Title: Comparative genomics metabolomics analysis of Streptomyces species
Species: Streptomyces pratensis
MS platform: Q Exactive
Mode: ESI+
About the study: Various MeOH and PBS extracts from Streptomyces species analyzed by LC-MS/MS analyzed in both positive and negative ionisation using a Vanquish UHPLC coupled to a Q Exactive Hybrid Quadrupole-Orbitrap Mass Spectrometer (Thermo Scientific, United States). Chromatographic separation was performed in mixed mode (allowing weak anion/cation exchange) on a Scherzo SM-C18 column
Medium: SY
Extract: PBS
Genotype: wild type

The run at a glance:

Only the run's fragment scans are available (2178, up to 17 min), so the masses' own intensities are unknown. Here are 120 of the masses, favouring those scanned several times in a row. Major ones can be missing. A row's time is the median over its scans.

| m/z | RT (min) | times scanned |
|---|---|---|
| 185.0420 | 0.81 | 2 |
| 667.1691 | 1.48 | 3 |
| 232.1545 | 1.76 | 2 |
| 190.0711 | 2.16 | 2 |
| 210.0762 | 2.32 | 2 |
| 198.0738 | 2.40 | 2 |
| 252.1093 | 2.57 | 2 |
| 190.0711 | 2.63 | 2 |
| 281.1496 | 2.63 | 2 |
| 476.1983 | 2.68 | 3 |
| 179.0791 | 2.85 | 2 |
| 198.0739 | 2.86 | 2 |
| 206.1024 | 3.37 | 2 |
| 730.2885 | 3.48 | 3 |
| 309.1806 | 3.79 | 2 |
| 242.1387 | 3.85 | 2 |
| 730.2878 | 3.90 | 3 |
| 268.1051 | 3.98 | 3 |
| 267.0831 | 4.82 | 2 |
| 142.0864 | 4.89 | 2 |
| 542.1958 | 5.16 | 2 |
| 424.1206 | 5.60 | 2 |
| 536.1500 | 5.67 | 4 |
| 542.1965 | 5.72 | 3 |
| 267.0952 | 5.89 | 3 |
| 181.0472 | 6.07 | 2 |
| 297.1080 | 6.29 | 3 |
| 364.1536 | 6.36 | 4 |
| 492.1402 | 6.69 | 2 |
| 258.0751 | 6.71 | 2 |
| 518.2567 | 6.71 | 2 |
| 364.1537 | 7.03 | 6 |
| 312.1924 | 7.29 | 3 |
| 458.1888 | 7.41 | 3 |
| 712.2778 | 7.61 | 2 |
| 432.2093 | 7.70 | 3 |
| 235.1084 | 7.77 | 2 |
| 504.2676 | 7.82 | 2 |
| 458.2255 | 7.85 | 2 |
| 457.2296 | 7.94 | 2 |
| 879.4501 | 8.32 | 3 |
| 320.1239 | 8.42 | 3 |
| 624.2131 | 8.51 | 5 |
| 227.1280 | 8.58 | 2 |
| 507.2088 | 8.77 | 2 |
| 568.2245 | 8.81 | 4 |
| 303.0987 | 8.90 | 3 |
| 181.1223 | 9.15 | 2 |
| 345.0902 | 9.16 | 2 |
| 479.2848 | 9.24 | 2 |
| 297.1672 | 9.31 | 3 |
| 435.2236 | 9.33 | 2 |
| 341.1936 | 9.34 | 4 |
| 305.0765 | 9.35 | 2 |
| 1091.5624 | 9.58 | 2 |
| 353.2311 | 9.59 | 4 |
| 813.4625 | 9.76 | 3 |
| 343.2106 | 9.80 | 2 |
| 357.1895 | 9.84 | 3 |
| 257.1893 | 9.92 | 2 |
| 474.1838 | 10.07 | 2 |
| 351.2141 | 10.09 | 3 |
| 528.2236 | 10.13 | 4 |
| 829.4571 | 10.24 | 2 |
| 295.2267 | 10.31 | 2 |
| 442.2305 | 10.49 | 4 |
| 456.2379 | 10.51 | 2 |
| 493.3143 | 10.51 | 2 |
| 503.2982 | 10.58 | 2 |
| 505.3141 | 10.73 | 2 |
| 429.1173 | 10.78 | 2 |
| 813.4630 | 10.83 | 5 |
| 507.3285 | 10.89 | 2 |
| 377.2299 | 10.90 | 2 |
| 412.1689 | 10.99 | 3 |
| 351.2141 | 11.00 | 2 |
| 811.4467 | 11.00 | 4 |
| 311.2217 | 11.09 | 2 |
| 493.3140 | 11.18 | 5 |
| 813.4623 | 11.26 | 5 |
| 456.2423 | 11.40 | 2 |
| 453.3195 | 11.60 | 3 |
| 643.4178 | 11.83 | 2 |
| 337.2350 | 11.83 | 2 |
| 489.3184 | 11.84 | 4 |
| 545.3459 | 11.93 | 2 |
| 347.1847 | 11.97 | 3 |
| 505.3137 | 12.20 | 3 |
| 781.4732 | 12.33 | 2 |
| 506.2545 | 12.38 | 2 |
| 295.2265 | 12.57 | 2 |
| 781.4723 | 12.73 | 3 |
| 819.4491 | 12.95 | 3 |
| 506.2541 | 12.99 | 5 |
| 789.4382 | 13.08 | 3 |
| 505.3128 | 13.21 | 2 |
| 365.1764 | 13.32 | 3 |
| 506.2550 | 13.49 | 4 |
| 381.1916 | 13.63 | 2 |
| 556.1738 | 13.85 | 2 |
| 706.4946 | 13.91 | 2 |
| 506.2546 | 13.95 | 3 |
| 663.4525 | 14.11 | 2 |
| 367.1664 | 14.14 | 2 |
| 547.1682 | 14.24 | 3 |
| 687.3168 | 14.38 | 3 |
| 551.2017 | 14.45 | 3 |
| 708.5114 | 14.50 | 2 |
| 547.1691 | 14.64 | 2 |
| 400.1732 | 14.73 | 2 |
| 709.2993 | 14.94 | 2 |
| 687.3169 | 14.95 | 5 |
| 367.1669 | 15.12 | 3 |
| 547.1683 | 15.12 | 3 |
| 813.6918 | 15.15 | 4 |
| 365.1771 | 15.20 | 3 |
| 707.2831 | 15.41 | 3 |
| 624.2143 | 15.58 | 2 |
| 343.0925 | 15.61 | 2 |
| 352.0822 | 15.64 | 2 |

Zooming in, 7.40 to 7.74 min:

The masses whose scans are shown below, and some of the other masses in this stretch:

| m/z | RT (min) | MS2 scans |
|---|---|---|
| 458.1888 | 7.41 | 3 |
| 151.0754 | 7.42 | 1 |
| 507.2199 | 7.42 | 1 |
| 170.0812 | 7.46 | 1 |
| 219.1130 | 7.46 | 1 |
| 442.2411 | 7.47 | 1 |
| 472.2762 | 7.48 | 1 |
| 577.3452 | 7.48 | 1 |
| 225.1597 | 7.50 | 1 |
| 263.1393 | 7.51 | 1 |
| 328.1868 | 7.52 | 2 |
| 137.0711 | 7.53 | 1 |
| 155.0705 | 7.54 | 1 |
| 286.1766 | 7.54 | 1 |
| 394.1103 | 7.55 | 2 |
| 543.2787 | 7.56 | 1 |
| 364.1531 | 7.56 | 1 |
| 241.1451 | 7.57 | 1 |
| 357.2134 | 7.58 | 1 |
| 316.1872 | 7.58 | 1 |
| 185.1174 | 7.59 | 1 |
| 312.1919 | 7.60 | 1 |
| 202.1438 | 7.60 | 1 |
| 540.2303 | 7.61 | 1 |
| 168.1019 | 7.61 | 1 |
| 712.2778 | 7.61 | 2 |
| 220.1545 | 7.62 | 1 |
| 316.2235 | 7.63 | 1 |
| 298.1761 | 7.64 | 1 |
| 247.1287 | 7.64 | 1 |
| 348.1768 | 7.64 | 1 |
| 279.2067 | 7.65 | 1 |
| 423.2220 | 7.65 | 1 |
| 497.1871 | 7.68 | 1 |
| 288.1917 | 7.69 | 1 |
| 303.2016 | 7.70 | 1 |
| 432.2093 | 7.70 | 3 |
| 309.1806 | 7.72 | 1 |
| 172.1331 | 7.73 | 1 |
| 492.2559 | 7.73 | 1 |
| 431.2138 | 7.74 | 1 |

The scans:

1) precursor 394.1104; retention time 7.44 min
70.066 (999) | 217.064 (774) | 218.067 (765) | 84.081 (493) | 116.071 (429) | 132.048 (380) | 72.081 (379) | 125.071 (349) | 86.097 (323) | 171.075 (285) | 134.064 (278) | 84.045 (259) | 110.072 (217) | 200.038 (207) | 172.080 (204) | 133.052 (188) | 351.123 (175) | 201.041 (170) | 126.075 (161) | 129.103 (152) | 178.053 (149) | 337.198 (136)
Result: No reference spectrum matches. Candidate ion formulas, none certain: C14H24N3O6S2+, score 0.17; C17H21ClN5O2S+, score 0.08. By mass alone: 129.103 C6H13N2O+, 125.071 C6H9N2O+, 116.071 C5H10NO2+, 110.072 C5H8N3+, 86.097 C5H12N+, 84.081 C5H10N+, 84.045 C4H6NO+, 72.081 C4H10N+, 70.066 C4H8N+. Commonly read as 110.072 (histidine immonium), 86.097 (leucine or isoleucine immonium), 84.081 (lysine or pipecolate immonium), though other structures fit.

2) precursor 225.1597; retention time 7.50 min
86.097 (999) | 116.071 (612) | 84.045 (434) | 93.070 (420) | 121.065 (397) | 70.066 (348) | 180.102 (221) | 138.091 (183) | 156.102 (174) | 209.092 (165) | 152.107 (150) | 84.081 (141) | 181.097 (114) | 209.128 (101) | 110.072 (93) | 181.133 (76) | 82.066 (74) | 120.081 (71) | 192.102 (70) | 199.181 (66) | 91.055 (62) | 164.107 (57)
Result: Tentative composition C12H21N2O2+. Confidence 0.86.
Annotated peaks:
209.128 C11H17N2O2+ (CH4 lost)
181.133 C10H17N2O+ (C2H4O lost)
181.097 C9H13N2O2+ (C3H8 lost)
180.102 C10H14NO2+ (C2H7N lost)
164.107 C10H14NO+ (C2H7NO lost)
156.102 C8H14NO2+ (C4H7N lost)
152.107 C9H14NO+ (C3H7NO lost)
138.091 C8H12NO+ (C4H9NO lost)
121.065 C8H9O+
120.081 C8H10N+
116.071 C5H10NO2+
93.070 C7H9+
91.055 C7H7+
86.097 C5H12N+
84.081 C5H10N+
84.045 C4H6NO+
82.066 C5H8N+
70.066 C4H8N+

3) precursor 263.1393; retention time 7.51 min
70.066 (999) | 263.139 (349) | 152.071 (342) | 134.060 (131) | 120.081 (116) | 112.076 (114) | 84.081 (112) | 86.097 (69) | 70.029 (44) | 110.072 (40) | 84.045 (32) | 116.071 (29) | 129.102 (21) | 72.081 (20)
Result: Ion formula C14H19N2O3+; adduct and structure open. Confidence 0.99.
Annotated peaks:
263.139 precursor
152.071 C8H10NO2+
134.060 C8H8NO+
120.081 C8H10N+
112.076 C6H10NO+
86.097 C5H12N+
84.081 C5H10N+
70.066 C4H8N+
70.029 C3H4NO+

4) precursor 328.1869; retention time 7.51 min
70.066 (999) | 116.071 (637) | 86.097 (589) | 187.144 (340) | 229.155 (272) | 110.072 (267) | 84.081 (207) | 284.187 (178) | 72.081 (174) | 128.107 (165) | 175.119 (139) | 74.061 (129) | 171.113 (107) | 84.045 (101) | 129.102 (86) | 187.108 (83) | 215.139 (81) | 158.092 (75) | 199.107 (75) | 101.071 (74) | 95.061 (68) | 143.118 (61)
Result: Ion C15H26N3O5+, likely [M+H]+ of C15H25N3O5; structure open. Confidence 0.97.
Annotated peaks:
229.155 C11H21N2O3+ (C4H5NO2 lost)
215.139 C10H19N2O3+
199.107 C9H15N2O3+
187.144 C9H19N2O2+
187.108 C8H15N2O3+
171.113 C8H15N2O2+
158.092 C6H12N3O2+
143.118 C7H15N2O+
129.102 C6H13N2O+
128.107 C7H14NO+
116.071 C5H10NO2+
110.072 C5H8N3+
101.071 C4H9N2O+
95.061 C5H7N2+
86.097 C5H12N+
84.081 C5H10N+
84.045 C4H6NO+
74.061 C3H8NO+
72.081 C4H10N+
70.066 C4H8N+

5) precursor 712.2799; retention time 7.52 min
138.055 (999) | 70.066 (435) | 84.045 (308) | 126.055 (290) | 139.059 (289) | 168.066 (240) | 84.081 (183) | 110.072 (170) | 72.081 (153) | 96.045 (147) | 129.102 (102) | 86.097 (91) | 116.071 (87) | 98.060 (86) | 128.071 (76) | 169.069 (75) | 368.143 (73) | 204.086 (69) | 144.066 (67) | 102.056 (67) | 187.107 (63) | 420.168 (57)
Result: Tentative composition C28H46N3O18+. Confidence 0.77.
Annotated peaks:
204.086 C8H14NO5+
187.107 C8H15N2O3+
168.066 C8H10NO3+
144.066 C6H10NO3+
138.055 C7H8NO2+
129.102 C6H13N2O+
128.071 C6H10NO2+
126.055 C6H8NO2+
116.071 C5H10NO2+
110.072 C5H8N3+
102.056 C4H8NO2+
98.060 C5H8NO+
96.045 C5H6NO+
86.097 C5H12N+
84.081 C5H10N+
84.045 C4H6NO+
72.081 C4H10N+
70.066 C4H8N+

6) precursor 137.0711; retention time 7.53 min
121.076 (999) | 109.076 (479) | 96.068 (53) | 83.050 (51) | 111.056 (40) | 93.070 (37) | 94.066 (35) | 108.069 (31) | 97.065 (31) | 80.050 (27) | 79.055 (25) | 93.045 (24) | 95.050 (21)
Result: Ion formula C7H9N2O+; adduct and structure open.

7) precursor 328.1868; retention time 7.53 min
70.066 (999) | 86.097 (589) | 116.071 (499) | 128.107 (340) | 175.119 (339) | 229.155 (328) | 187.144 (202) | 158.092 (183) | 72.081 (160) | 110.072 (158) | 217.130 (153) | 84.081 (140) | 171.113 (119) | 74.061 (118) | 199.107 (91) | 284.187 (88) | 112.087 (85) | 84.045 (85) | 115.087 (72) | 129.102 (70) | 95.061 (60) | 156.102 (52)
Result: Ion C15H26N3O5+, likely [M+H]+ of C15H25N3O5; structure open. Confidence 0.97.
Annotated peaks:
229.155 C11H21N2O3+ (C4H5NO2 lost)
187.144 C9H19N2O2+
171.113 C8H15N2O2+
158.092 C6H12N3O2+
156.102 C8H14NO2+
129.102 C6H13N2O+
128.107 C7H14NO+
116.071 C5H10NO2+
115.087 C5H11N2O+
112.087 C5H10N3+
110.072 C5H8N3+
95.061 C5H7N2+
86.097 C5H12N+
84.081 C5H10N+
84.045 C4H6NO+
74.061 C3H8NO+
72.081 C4H10N+
70.066 C4H8N+

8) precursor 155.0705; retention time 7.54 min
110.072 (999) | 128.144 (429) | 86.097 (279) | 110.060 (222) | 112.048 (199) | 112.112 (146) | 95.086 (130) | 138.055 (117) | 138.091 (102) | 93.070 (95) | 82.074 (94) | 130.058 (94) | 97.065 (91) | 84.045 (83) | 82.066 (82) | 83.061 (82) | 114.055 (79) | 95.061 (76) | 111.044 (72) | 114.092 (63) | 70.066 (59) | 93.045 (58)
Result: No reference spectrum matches. Formula: undetermined. By mass alone: 114.055 C5H8NO2+, 111.044 C6H7O2+, 110.072 C5H8N3+, 110.060 C6H8NO+, 97.065 C6H9O+, 95.086 C7H11+, 95.061 C5H7N2+, 93.070 C7H9+, 93.045 C5H5N2+, 84.045 C4H6NO+, 83.061 C4H7N2+, 82.066 C5H8N+. Commonly read as 110.072 (histidine immonium), though other structures fit.

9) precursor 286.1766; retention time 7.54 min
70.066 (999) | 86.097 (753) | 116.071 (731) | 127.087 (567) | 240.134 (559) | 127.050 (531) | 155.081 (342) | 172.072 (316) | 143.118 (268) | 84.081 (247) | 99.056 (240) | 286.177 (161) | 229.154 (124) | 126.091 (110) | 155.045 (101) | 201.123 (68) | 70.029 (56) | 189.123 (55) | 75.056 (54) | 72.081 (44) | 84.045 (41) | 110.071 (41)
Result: Ion C13H24N3O4+, likely [M+H]+ of C13H23N3O4; structure open. Confidence 0.98.
Annotated peaks:
286.177 precursor
240.134 C11H18N3O3+ (C2H6O lost)
229.154 C11H21N2O3+ (C2H3NO lost)
201.123 C9H17N2O3+ (C4H7NO lost)
189.123 C8H17N2O3+ (C5H7NO lost)
172.072 C6H10N3O3+
155.081 C7H11N2O2+
155.045 C6H7N2O3+
143.118 C7H15N2O+
127.087 C6H11N2O+
127.050 C5H7N2O2+
126.091 C7H12NO+
116.071 C5H10NO2+
110.071 C5H8N3+
99.056 C4H7N2O+
86.097 C5H12N+
84.081 C5H10N+
84.045 C4H6NO+
75.056 C2H7N2O+
72.081 C4H10N+
70.066 C4H8N+
70.029 C3H4NO+

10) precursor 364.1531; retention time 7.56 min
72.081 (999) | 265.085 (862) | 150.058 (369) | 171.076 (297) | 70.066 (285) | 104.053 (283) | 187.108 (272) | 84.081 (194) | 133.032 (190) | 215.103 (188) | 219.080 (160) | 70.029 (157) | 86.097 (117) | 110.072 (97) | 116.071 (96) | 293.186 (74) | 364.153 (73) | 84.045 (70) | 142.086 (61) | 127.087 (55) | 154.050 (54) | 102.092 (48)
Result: [M+H]+ of C14H25N3O6S; a weak lead is Val-Asp-Met, CSCCC(NC(=O)C(CC(=O)O)NC(=O)C(N)C(C)C)C(=O)O or something close to it. Confidence 0.52. Class: Carboxylic acids and derivatives.
Structure candidates for C14H25N3O6S [M+H]+, most likely first:
Val-Asp-Met, CSCCC(NC(=O)C(CC(=O)O)NC(=O)C(N)C(C)C)C(=O)O 0.28
CSCCC(NC(=O)CC(NC(=O)C(N)C(C)C)C(=O)O)C(=O)O (in silico) 0.14
none of these 0.58
Annotated peaks:
364.153 precursor
265.085 C9H17N2O5S+ (C5H9NO lost)
219.080 C8H15N2O3S+
215.103 C9H15N2O4+
187.108 C8H15N2O3+
171.076 C7H11N2O3+
154.050 C7H8NO3+
150.058 C5H12NO2S+
142.086 C7H12NO2+
133.032 C5H9O2S+
127.087 C6H11N2O+
116.071 C5H10NO2+
110.072 C5H8N3+
104.053 C4H10NS+
102.092 C5H12NO+
86.097 C5H12N+
84.081 C5H10N+
84.045 C4H6NO+
72.081 C4H10N+
70.066 C4H8N+
70.029 C3H4NO+

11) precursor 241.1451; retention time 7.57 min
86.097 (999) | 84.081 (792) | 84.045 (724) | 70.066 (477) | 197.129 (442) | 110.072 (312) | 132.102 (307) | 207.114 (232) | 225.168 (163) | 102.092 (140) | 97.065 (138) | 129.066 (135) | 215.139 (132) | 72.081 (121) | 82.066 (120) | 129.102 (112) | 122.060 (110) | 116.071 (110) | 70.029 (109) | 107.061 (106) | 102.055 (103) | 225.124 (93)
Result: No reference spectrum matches. Formula: undetermined. By mass alone: 110.072 C5H8N3+, 107.061 C6H7N2+, 97.065 C6H9O+, 86.097 C5H12N+, 82.066 C5H8N+, 72.081 C4H10N+. Commonly read as 110.072 (histidine immonium), 86.097 (leucine or isoleucine immonium), though other structures fit.

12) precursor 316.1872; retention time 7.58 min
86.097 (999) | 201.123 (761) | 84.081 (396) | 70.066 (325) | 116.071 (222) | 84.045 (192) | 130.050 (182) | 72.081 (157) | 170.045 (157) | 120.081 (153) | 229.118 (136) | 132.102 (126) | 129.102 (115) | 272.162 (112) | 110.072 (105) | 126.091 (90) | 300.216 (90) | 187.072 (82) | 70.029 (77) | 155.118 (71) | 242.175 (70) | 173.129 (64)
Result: Ion C14H26N3O5+, likely [M+H]+ of C14H25N3O5; structure open. Confidence 0.94.
Annotated peaks:
242.175 C13H24NO3+ (CH2N2O2 lost)
229.118 C10H17N2O4+ (C4H9NO lost)
201.123 C9H17N2O3+
187.072 C7H11N2O4+
173.129 C8H17N2O2+
170.045 C7H8NO4+
155.118 C8H15N2O+
132.102 C6H14NO2+
130.050 C5H8NO3+
129.102 C6H13N2O+
126.091 C7H12NO+
120.081 C8H10N+
116.071 C5H10NO2+
110.072 C5H8N3+
86.097 C5H12N+
84.081 C5H10N+
84.045 C4H6NO+
72.081 C4H10N+
70.066 C4H8N+
70.029 C3H4NO+

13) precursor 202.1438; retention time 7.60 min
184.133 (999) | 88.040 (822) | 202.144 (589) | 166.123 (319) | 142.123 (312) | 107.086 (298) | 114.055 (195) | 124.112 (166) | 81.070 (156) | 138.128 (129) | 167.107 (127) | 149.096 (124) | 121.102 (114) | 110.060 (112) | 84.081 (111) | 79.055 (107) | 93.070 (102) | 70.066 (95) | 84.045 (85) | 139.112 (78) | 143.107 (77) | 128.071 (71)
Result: Ion C10H20NO3+, likely [M+H]+ of C10H19NO3; structure open. Confidence 0.85.
Annotated peaks:
202.144 precursor
184.133 C10H18NO2+ (H2O lost)
167.107 C10H15O2+ (H2O + NH3 lost)
166.123 C10H16NO+ (2 H2O lost)
149.096 C10H13O+ (2 H2O + NH3 lost)
143.107 C8H15O2+ (C2H5NO lost)
142.123 C8H16NO+ (C2H4O2 lost)
139.112 C9H15O+ (CH5NO2 lost)
138.128 C9H16N+ (CH2O2 + H2O lost)
128.071 C6H10NO2+ (C4H10O lost)
124.112 C8H14N+ (C2H6O3 lost)
121.102 C9H13+
114.055 C5H8NO2+ (C5H12O lost)
110.060 C6H8NO+
107.086 C8H11+
93.070 C7H9+
88.040 C3H6NO2+
84.081 C5H10N+
84.045 C4H6NO+
81.070 C6H9+
79.055 C6H7+
70.066 C4H8N+

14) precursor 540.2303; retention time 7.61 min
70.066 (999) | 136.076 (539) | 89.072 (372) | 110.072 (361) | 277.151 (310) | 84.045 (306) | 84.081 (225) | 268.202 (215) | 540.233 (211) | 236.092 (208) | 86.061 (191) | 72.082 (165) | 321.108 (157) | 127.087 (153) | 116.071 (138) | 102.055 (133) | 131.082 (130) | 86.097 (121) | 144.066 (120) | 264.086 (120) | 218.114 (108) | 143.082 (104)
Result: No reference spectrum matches. Formula: undetermined. By mass alone: 144.066 C6H10NO3+, 143.082 C6H11N2O2+, 136.076 C8H10NO+, 131.082 C5H11N2O2+, 127.087 C6H11N2O+, 116.071 C5H10NO2+, 110.072 C5H8N3+, 102.055 C4H8NO2+, 89.072 C3H9N2O+, 86.097 C5H12N+, 86.061 C4H8NO+, 84.081 C5H10N+, 84.045 C4H6NO+, 72.082 C4H10N+. Commonly read as 136.076 (tyrosine immonium), 110.072 (histidine immonium), 84.081 (lysine or pipecolate immonium), though other structures fit.

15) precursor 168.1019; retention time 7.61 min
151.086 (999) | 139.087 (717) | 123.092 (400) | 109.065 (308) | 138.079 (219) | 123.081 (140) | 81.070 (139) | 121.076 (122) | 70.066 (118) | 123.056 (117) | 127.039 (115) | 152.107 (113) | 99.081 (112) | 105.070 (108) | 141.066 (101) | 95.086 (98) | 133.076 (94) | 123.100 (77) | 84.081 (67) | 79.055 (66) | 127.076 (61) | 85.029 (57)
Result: Ion C9H14NO2+, likely [M+H]+ of C9H13NO2; structure open. Some main peaks are unassigned, so the spectrum may be mixed.

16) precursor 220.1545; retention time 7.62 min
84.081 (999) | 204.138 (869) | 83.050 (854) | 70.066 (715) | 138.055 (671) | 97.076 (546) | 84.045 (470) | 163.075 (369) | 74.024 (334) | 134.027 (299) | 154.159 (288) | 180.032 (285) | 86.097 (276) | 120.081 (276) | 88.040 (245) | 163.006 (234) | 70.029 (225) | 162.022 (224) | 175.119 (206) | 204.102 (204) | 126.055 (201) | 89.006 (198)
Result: Ion C10H22NO4+, likely [M+H]+ of C10H21NO4; structure open.

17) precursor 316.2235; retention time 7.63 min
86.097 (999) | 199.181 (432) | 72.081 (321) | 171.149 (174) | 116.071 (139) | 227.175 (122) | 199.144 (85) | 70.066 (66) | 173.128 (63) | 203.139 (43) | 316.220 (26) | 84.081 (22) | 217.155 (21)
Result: Ion C15H30N3O4+, likely [M+H]+ of C15H29N3O4; structure open. Confidence 0.98.
Annotated peaks:
316.220 precursor
227.175 C12H23N2O2+ (C3H7NO2 lost)
203.139 C9H19N2O3+
199.181 C11H23N2O+
199.144 C10H19N2O2+
173.128 C8H17N2O2+
171.149 C9H19N2O+
116.071 C5H10NO2+
86.097 C5H12N+
72.081 C4H10N+
70.066 C4H8N+

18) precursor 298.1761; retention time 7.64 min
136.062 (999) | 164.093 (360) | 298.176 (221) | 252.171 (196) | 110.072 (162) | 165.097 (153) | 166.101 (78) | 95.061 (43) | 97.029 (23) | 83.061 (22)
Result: Ion formula C14H24N3O4+; adduct and structure open. Another ion of the same compound would help confirm this.

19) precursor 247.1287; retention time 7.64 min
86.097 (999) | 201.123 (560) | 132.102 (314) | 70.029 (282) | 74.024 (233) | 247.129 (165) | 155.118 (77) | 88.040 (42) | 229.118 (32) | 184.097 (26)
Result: Ion C10H19N2O5+, likely [M+H]+ of C10H18N2O5; structure open. Confidence 0.99.
Structure candidates for C10H18N2O5 [M+H]+, most likely first:
beta-Aspartylleucine, CC(C)CC(NC(=O)CC(N)C(=O)O)C(=O)O 0.37
Asp-Ile, CCC(C)C(NC(=O)C(N)CC(=O)O)C(=O)O 0.03
none of these 0.60
Annotated peaks:
247.129 precursor
201.123 C9H17N2O3+ (CH2O2 lost)
155.118 C8H15N2O+ (C2H4O4 lost)
132.102 C6H14NO2+
88.040 C3H6NO2+
86.097 C5H12N+
74.024 C2H4NO2+
70.029 C3H4NO+

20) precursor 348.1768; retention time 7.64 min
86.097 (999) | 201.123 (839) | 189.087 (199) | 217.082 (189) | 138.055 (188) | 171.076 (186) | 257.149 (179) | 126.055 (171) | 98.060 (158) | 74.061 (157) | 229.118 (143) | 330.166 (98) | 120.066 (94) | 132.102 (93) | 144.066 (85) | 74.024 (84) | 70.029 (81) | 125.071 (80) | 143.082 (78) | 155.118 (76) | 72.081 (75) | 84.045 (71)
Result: Ion C14H26N3O7+, likely [M+H]+ of C14H25N3O7; structure open. Confidence 0.94. Class: Polypeptides.
Annotated peaks:
330.166 C14H24N3O6+ (H2O lost)
257.149 C12H21N2O4+ (C2H5NO3 lost)
229.118 C10H17N2O4+
217.082 C8H13N2O5+
201.123 C9H17N2O3+
189.087 C7H13N2O4+
171.076 C7H11N2O3+
155.118 C8H15N2O+
144.066 C6H10NO3+
143.082 C6H11N2O2+
138.055 C7H8NO2+
132.102 C6H14NO2+
126.055 C6H8NO2+
125.071 C6H9N2O+
120.066 C4H10NO3+
98.060 C5H8NO+
86.097 C5H12N+
84.045 C4H6NO+
74.061 C3H8NO+
74.024 C2H4NO2+
72.081 C4H10N+
70.029 C3H4NO+

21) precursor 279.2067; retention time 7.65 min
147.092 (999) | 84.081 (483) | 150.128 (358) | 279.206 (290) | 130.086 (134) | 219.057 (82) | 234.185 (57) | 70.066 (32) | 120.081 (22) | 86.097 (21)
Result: Ion formula C16H27N2O2+; adduct and structure open. Confidence 0.90.
Annotated peaks:
279.206 precursor
234.185 C15H24NO+ (CH3NO lost)
150.128 C10H16N+
147.092 C9H11N2+
130.086 C6H12NO2+
84.081 C5H10N+

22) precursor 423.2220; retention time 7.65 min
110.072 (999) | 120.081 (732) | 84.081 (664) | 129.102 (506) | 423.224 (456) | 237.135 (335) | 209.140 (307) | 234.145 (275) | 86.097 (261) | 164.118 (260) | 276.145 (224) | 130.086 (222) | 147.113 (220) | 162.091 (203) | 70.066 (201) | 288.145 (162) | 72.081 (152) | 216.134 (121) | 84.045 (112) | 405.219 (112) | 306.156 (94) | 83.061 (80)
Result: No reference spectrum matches. Formula: undetermined. By mass alone: 164.118 C9H14N3+, 147.113 C6H15N2O2+, 130.086 C6H12NO2+, 129.102 C6H13N2O+, 120.081 C8H10N+, 110.072 C5H8N3+, 86.097 C5H12N+, 84.081 C5H10N+, 84.045 C4H6NO+, 83.061 C4H7N2+, 72.081 C4H10N+, 70.066 C4H8N+. Commonly read as 120.081 (phenylalanine immonium), 110.072 (histidine immonium), 86.097 (leucine or isoleucine immonium), though other structures fit.

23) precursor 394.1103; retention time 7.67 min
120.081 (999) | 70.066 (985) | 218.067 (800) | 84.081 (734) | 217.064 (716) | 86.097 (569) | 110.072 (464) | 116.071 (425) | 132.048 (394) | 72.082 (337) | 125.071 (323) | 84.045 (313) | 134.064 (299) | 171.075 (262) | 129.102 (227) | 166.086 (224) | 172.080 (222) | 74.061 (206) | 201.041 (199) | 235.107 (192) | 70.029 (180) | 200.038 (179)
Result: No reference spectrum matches. Candidate ion formulas, none certain: C17H21ClN5O2S+, score 0.27. By mass alone: 129.102 C6H13N2O+, 125.071 C6H9N2O+, 120.081 C8H10N+, 116.071 C5H10NO2+, 110.072 C5H8N3+, 86.097 C5H12N+, 84.081 C5H10N+, 84.045 C4H6NO+, 74.061 C3H8NO+. Commonly read as 120.081 (phenylalanine immonium), 110.072 (histidine immonium), 86.097 (leucine or isoleucine immonium), though other structures fit.

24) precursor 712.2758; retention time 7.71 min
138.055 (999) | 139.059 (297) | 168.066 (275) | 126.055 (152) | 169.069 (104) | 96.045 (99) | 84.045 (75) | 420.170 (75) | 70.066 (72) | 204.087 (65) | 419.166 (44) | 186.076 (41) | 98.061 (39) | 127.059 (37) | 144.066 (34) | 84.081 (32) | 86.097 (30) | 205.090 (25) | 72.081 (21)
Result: Tentative composition C28H46N3O18+. Confidence 0.77.
Annotated peaks:
419.166 C17H27N2O10+
204.087 C8H14NO5+
186.076 C8H12NO4+
168.066 C8H10NO3+
138.055 C7H8NO2+
126.055 C6H8NO2+
96.045 C5H6NO+
84.045 C4H6NO+
70.066 C4H8N+

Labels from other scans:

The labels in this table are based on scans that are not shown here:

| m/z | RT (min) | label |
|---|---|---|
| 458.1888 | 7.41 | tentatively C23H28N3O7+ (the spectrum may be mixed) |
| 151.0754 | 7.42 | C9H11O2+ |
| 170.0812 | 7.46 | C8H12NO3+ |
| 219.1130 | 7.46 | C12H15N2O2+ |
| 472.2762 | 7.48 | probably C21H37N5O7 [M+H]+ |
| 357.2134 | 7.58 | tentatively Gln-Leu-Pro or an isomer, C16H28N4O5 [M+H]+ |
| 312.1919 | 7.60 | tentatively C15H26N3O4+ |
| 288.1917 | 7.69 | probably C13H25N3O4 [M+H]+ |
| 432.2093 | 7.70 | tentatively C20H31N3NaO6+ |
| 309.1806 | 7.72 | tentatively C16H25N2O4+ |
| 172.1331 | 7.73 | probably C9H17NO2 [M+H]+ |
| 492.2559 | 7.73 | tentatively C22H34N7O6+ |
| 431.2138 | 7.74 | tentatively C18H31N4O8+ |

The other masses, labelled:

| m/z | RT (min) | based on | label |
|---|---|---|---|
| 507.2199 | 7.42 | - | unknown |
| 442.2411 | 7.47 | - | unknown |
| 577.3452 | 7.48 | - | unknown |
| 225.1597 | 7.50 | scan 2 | tentatively C12H21N2O2+ |
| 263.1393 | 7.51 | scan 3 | C14H19N2O3+ |
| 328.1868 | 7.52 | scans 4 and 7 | probably C15H25N3O5 [M+H]+ |
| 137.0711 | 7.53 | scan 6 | probably C7H9N2O+ |
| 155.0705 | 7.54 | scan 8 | unknown |
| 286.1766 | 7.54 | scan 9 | probably C13H23N3O4 [M+H]+ |
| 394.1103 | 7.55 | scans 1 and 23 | unknown |
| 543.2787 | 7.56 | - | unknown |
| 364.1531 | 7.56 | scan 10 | tentatively Val-Asp-Met or an isomer, C14H25N3O6S [M+H]+ |
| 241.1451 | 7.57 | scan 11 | unknown |
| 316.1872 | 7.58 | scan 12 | probably C14H25N3O5 [M+H]+ |
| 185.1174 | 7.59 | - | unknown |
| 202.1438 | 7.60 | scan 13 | probably C10H19NO3 [M+H]+ |
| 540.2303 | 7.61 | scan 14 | unknown |
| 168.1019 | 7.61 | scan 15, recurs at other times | probably C9H13NO2 [M+H]+ (the spectrum may be mixed) (perhaps background, or a peak's tail) |
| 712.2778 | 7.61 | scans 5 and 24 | tentatively C28H46N3O18+ |
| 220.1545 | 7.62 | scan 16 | probably C10H21NO4 [M+H]+ |
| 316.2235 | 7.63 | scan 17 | probably C15H29N3O4 [M+H]+ |
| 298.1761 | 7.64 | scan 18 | probably C14H24N3O4+ |
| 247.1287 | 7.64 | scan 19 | probably C10H18N2O5 [M+H]+ |
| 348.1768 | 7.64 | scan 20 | probably C14H25N3O7 [M+H]+ |
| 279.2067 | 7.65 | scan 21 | C16H27N2O2+ |
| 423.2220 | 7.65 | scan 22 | unknown |
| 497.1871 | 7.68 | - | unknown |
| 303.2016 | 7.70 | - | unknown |